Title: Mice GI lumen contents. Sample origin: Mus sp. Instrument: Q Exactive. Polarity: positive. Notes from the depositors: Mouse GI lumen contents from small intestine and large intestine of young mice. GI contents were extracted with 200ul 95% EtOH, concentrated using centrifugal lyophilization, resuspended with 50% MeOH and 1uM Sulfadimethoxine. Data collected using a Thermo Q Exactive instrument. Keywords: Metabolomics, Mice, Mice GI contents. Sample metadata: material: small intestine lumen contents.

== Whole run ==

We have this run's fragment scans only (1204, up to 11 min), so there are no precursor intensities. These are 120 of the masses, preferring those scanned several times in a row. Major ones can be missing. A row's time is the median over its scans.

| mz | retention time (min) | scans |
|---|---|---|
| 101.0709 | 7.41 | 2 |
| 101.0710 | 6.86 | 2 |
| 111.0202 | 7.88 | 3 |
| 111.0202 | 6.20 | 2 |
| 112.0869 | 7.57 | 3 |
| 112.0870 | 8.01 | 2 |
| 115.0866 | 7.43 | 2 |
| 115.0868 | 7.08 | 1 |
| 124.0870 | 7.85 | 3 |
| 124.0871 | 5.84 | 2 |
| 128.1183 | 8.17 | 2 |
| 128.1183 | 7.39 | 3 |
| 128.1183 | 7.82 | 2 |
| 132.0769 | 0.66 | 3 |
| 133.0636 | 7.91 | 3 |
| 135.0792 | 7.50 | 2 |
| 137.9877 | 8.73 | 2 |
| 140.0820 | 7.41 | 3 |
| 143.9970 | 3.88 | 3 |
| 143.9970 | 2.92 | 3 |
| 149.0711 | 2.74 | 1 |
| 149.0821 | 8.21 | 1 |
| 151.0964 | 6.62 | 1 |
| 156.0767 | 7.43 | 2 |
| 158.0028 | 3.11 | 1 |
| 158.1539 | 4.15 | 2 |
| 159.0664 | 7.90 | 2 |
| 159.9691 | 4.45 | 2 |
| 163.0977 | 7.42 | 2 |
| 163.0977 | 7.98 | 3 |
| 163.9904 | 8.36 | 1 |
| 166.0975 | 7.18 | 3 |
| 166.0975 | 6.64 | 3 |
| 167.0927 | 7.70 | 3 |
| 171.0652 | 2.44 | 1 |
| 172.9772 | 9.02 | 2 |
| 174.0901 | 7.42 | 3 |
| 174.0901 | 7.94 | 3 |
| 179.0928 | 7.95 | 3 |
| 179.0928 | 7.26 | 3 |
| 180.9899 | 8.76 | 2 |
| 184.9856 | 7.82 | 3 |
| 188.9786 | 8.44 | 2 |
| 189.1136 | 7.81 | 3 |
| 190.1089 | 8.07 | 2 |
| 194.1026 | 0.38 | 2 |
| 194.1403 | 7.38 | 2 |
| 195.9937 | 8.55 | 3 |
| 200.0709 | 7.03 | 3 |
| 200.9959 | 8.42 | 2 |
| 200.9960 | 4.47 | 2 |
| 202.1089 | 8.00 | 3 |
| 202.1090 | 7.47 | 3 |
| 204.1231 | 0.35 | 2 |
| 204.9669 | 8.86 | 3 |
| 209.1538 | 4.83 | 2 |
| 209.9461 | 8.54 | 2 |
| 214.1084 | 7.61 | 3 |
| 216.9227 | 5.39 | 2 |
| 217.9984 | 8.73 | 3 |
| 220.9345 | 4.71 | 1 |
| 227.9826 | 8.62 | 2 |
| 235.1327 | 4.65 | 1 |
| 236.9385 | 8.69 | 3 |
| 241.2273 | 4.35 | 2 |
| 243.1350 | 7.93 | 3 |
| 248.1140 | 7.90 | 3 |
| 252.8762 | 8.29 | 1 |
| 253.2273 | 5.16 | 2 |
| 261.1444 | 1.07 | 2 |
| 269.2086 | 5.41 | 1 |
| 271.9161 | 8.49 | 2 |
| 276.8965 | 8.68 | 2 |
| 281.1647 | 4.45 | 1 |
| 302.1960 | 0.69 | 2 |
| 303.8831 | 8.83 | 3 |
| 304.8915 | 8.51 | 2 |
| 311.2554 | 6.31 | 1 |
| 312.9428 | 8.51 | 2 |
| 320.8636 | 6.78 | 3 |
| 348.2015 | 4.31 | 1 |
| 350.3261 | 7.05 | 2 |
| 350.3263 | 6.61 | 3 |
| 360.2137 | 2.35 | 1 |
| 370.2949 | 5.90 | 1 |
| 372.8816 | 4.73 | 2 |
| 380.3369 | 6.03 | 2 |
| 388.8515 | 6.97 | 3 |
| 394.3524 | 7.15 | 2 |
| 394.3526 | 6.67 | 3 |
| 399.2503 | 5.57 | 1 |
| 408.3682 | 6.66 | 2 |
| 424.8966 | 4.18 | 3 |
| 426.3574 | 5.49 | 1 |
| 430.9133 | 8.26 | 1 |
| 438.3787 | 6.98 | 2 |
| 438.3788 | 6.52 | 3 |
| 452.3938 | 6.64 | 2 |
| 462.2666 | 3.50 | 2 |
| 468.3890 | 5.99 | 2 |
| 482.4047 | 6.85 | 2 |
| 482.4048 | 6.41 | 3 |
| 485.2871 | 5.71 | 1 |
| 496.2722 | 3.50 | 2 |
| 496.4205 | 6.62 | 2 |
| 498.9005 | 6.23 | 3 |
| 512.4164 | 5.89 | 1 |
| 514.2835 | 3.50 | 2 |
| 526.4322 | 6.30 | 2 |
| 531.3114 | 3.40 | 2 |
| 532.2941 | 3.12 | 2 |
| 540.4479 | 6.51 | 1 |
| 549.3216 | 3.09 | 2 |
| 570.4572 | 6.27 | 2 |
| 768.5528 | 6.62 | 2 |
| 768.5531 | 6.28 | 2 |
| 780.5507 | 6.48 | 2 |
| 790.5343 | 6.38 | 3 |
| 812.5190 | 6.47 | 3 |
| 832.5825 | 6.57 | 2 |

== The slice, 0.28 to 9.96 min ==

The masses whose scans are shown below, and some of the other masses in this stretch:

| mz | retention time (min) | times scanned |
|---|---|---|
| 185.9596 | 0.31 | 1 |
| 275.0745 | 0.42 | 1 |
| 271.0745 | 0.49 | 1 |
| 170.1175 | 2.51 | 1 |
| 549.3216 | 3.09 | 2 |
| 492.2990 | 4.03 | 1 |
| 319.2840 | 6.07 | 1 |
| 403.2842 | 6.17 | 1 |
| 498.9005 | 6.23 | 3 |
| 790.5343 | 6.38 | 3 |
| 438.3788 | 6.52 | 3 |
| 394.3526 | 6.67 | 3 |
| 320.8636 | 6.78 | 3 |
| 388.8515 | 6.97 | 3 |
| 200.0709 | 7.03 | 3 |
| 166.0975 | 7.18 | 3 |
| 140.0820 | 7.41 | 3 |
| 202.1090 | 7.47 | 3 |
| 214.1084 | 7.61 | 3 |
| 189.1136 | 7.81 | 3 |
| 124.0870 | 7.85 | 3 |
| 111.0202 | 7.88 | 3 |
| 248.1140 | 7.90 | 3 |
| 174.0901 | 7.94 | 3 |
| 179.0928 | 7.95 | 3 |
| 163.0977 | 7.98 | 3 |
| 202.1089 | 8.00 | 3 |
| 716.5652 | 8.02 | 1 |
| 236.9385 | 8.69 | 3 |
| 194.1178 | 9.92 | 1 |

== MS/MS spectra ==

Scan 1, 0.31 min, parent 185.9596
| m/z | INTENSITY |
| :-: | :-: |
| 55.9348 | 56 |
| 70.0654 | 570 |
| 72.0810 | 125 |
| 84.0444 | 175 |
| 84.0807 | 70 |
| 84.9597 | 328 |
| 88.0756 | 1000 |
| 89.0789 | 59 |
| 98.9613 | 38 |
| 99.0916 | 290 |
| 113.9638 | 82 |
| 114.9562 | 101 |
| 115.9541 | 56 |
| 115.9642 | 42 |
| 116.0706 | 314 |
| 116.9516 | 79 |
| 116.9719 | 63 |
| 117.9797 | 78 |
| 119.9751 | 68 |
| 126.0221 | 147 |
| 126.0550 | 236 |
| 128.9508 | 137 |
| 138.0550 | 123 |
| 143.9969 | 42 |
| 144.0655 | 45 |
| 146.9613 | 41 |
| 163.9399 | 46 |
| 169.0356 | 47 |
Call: Unassigned.

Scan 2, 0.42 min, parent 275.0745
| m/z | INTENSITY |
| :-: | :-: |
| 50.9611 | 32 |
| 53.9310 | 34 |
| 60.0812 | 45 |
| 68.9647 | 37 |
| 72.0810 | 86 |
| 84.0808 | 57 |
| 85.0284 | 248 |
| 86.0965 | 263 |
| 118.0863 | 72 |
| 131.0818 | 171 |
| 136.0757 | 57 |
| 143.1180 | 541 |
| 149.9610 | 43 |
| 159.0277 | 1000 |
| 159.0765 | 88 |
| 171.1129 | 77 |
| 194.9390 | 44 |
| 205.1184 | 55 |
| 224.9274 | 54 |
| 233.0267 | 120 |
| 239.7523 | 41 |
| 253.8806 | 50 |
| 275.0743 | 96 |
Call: Likely Deoxyinosine, O=c1[nH]cnc2c1ncn2C1CC(O)C(CO)O1 (C10H12N4O4, [M+Na]+). Likely class: Purine nucleosides.
Peaks: 275.0743 = C10H12N4NaO4+ (precursor) | 159.0765 = C6H11N2O3+ | 159.0277 = C5H4N4NaO+ | 136.0757 = C8H10NO+ | 85.0284 = C4H5O2+ | 84.0808 = C5H10N+ | 72.0810 = C4H10N+
Candidates for C10H12N4O4 [M+Na]+, with the chance of each: 0.71 Deoxyinosine, O=c1[nH]cnc2c1ncn2C1CC(O)C(CO)O1 | 0.29 not listed

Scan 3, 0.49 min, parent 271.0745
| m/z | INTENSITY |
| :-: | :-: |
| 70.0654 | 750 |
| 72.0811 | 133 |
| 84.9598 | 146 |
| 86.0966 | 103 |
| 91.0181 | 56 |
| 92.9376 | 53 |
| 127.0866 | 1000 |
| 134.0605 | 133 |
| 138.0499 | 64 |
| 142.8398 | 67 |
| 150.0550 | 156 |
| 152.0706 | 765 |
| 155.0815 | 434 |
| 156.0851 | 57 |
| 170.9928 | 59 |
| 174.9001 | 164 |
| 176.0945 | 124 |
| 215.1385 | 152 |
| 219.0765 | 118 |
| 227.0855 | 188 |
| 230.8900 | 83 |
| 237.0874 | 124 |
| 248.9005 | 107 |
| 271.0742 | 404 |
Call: Tentative composition C11H15N2O4S+.
Peaks: 271.0742 = C11H15N2O4S+ (precursor) | 237.0874 = C11H13N2O4+ (loss of H2S) | 227.0855 = C10H15N2O2S+ (loss of CO2) | 219.0765 = C11H11N2O3+ | 176.0945 = C10H12N2O+• | 155.0815 = C7H11N2O2+ | 152.0706 = C8H10NO2+ | 150.0550 = C8H8NO2+ | 134.0605 = C8H8NO+ | 127.0866 = C6H11N2O+ | 86.0966 = C5H12N+ | 72.0811 = C4H10N+ | 70.0654 = C4H8N+
Candidates for C11H14N2O4S [M+H]+, with the chance of each: 0.35 Cc1ncc(CO)c(C2NC(C(=O)O)CS2)c1O | 0.05 Cc1ncc(CO)c(C=NC(CS)C(=O)O)c1O (in silico) | 0.60 not listed

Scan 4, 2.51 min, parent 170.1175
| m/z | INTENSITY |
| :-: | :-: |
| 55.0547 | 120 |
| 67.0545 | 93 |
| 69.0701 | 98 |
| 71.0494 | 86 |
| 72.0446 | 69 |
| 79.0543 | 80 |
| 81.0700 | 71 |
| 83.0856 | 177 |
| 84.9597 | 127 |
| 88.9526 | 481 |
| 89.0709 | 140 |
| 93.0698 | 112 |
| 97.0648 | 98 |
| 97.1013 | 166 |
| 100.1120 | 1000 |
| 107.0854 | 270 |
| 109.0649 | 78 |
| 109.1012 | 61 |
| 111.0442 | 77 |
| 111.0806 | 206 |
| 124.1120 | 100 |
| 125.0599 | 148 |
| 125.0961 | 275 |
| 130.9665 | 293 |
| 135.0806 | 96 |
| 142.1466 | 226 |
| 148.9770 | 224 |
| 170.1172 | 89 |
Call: C9H16NO2+; most likely C9H15NO2 as [M+H]+. No structure assigned.
Peaks: 170.1172 = C9H16NO2+ (precursor) | 135.0806 = C9H11O+ (loss of H2O + NH3) | 125.0961 = C8H13O+ (loss of CH3NO) | 125.0599 = C7H9O2+ (loss of C2H7N) | 124.1120 = C8H14N+ (loss of CH2O2) | 111.0806 = C7H11O+ (loss of C2H5NO) | 111.0442 = C6H7O2+ (loss of C3H9N) | 109.1012 = C8H13+ (loss of CH3NO2) | 109.0649 = C7H9O+ (loss of C2H7NO) | 107.0854 = C8H11+ (loss of CH5NO2) | 100.1120 = C6H14N+ (loss of C3H2O2) | 97.1013 = C7H13+ (loss of C2H3NO2) | 97.0648 = C6H9O+ (loss of C3H7NO) | 93.0698 = C7H9+ (loss of C2H7NO2) | 83.0856 = C6H11+ (loss of C3H5NO2) | 81.0700 = C6H9+ (loss of C3H7NO2) | 79.0543 = C6H7+ (loss of C3H9NO2) | 72.0446 = C3H6NO+ (loss of C6H10O) | 71.0494 = C4H7O+ (loss of C5H9NO) | 69.0701 = C5H9+ | 67.0545 = C5H7+ | 55.0547 = C4H7+

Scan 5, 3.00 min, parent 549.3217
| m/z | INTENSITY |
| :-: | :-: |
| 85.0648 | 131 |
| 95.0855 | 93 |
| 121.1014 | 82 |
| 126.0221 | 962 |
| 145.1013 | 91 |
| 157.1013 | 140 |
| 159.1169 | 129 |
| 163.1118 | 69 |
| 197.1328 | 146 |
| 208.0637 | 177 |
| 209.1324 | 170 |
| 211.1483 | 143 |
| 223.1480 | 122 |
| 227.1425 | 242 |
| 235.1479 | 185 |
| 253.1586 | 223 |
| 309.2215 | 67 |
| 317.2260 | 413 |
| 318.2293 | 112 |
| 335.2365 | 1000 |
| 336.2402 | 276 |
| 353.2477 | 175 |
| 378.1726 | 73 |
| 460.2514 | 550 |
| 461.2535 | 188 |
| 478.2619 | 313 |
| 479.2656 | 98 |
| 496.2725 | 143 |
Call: C26H49N2O8S+; most likely C26H45NO8S as [M+NH4]+. No structure assigned. Likely class: Steroids and steroid derivatives. A better scan would help confirm this.
Peaks: 496.2725 = C26H42NO6S+ (loss of 2 H2O + NH3) | 478.2619 = C26H40NO5S+ | 460.2514 = C26H38NO4S+ | 317.2260 = C16H33N2O2S+ | 309.2215 = C14H33N2O3S+ | 227.1425 = C16H19O+ | 211.1483 = C16H19+ | 208.0637 = C7H14NO4S+ | 197.1328 = C15H17+ | 163.1118 = C11H15O+ | 159.1169 = C12H15+ | 157.1013 = C12H13+ | 145.1013 = C11H13+ | 126.0221 = C2H8NO3S+ | 121.1014 = C9H13+ | 95.0855 = C7H11+ | 85.0648 = C5H9O+

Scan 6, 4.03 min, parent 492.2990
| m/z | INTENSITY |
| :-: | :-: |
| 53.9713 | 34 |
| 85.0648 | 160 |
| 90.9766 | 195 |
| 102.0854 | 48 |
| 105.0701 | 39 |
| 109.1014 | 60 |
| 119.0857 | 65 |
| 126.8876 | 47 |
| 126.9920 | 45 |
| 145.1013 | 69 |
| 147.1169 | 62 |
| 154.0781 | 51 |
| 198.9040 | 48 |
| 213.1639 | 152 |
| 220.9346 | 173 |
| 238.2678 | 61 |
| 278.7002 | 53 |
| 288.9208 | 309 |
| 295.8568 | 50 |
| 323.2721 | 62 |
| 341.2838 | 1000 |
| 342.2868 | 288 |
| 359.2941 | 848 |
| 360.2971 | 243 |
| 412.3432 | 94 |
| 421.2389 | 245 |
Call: C24H46NO7S+; most likely C24H42O7S as [M+NH4]+. No structure assigned.

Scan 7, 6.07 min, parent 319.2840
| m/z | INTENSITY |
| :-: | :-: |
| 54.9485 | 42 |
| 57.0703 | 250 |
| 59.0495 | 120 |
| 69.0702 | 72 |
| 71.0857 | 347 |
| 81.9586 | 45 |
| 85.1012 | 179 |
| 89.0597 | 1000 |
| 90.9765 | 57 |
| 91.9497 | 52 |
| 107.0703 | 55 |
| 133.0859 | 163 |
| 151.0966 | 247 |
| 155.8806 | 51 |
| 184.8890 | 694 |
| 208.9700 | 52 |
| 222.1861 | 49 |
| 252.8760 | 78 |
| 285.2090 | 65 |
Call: Likely Triethylene Glycol Monododecyl Ether, CCCCCCCCCCCCOCCOCCOCCO or a close isomer (C18H38O4, [M+H]+). Likely class: Organooxygen compounds.
Peaks: 151.0966 = C6H15O4+ | 107.0703 = C4H11O3+ | 85.1012 = C6H13+ | 71.0857 = C5H11+ | 69.0702 = C5H9+ | 59.0495 = C3H7O+ | 57.0703 = C4H9+

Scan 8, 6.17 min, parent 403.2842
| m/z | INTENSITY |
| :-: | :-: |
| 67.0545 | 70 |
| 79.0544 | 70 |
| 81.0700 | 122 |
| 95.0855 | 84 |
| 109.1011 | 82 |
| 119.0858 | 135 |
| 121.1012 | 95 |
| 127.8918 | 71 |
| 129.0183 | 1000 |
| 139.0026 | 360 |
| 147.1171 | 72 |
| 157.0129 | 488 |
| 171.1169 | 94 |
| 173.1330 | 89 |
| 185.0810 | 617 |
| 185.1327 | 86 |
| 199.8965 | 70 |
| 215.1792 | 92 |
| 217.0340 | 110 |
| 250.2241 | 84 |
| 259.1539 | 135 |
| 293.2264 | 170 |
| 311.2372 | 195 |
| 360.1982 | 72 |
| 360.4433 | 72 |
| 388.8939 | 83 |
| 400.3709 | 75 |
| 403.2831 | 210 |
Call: Fragments with one fitting formula: 173.1330 C13H17+, 171.1169 C13H15+, 157.0129 C6H5O5+, 147.1171 C11H15+, 129.0183 C5H5O4+, 121.1012 C9H13+, 119.0858 C9H11+, 109.1011 C8H13+, 95.0855 C7H11+, 81.0700 C6H9+, 79.0544 C6H7+, 67.0545 C5H7+.

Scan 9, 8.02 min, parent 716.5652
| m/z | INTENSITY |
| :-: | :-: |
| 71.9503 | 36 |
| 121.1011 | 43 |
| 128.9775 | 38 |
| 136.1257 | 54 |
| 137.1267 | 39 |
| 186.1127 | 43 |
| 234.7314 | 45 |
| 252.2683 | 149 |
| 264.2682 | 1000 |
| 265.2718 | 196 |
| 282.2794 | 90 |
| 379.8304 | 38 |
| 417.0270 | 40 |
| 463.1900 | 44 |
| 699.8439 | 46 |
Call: Probably HexCer 34:1;O3, C40H77NO9, as [M+H]+. A better scan would help confirm this.
Peaks: 282.2794 = C18H36NO+ | 264.2682 = C18H34N+ | 252.2683 = C17H34N+ | 186.1127 = C9H16NO3+ | 121.1011 = C9H13+

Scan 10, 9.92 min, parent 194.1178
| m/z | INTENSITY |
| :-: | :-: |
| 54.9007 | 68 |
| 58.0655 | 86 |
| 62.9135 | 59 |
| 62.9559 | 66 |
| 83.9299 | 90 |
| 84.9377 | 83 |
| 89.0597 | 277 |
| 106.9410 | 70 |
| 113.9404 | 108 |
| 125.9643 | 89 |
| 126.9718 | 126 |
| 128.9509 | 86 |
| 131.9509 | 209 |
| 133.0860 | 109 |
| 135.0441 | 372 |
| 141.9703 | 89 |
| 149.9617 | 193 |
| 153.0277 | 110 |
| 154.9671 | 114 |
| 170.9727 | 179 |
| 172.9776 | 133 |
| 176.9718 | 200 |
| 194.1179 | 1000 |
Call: Tentative composition C11H16NO2+. This spectrum alone may not be enough to confirm it.

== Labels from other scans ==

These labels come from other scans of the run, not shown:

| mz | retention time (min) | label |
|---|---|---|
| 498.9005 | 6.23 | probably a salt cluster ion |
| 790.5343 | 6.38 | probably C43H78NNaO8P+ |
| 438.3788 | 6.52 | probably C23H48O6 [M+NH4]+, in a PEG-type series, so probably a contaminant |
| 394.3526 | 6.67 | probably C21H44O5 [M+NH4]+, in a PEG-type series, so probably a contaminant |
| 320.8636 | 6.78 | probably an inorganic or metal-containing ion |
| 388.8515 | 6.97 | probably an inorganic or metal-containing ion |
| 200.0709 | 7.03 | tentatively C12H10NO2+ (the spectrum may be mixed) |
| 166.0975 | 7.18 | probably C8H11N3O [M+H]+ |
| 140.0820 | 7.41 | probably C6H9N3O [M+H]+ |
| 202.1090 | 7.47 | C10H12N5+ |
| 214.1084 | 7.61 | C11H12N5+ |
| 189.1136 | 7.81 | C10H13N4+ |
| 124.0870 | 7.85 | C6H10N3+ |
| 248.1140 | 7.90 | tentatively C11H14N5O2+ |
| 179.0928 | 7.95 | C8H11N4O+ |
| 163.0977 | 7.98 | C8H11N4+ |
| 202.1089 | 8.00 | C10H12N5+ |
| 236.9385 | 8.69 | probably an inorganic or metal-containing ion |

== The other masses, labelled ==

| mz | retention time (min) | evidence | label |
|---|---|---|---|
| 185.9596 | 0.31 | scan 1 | unknown |
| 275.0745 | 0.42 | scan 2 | likely Deoxyinosine, C10H12N4O4 [M+Na]+ |
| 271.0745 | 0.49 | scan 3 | tentatively C11H15N2O4S+ |
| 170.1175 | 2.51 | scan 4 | probably C9H15NO2 [M+H]+ |
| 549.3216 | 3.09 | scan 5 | probably C26H45NO8S [M+NH4]+ |
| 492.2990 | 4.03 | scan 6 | probably C24H42O7S [M+NH4]+ |
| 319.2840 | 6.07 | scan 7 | likely Triethylene Glycol Monododecyl Ether or an isomer, C18H38O4 [M+H]+, usually a lab contaminant |
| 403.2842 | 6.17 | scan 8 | unknown |
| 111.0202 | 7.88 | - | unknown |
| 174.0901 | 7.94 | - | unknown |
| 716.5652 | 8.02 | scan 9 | likely HexCer 34:1;O3, C40H77NO9 [M+H]+ |
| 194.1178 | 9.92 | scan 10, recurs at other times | tentatively C11H16NO2+ (perhaps background, or a peak's tail) |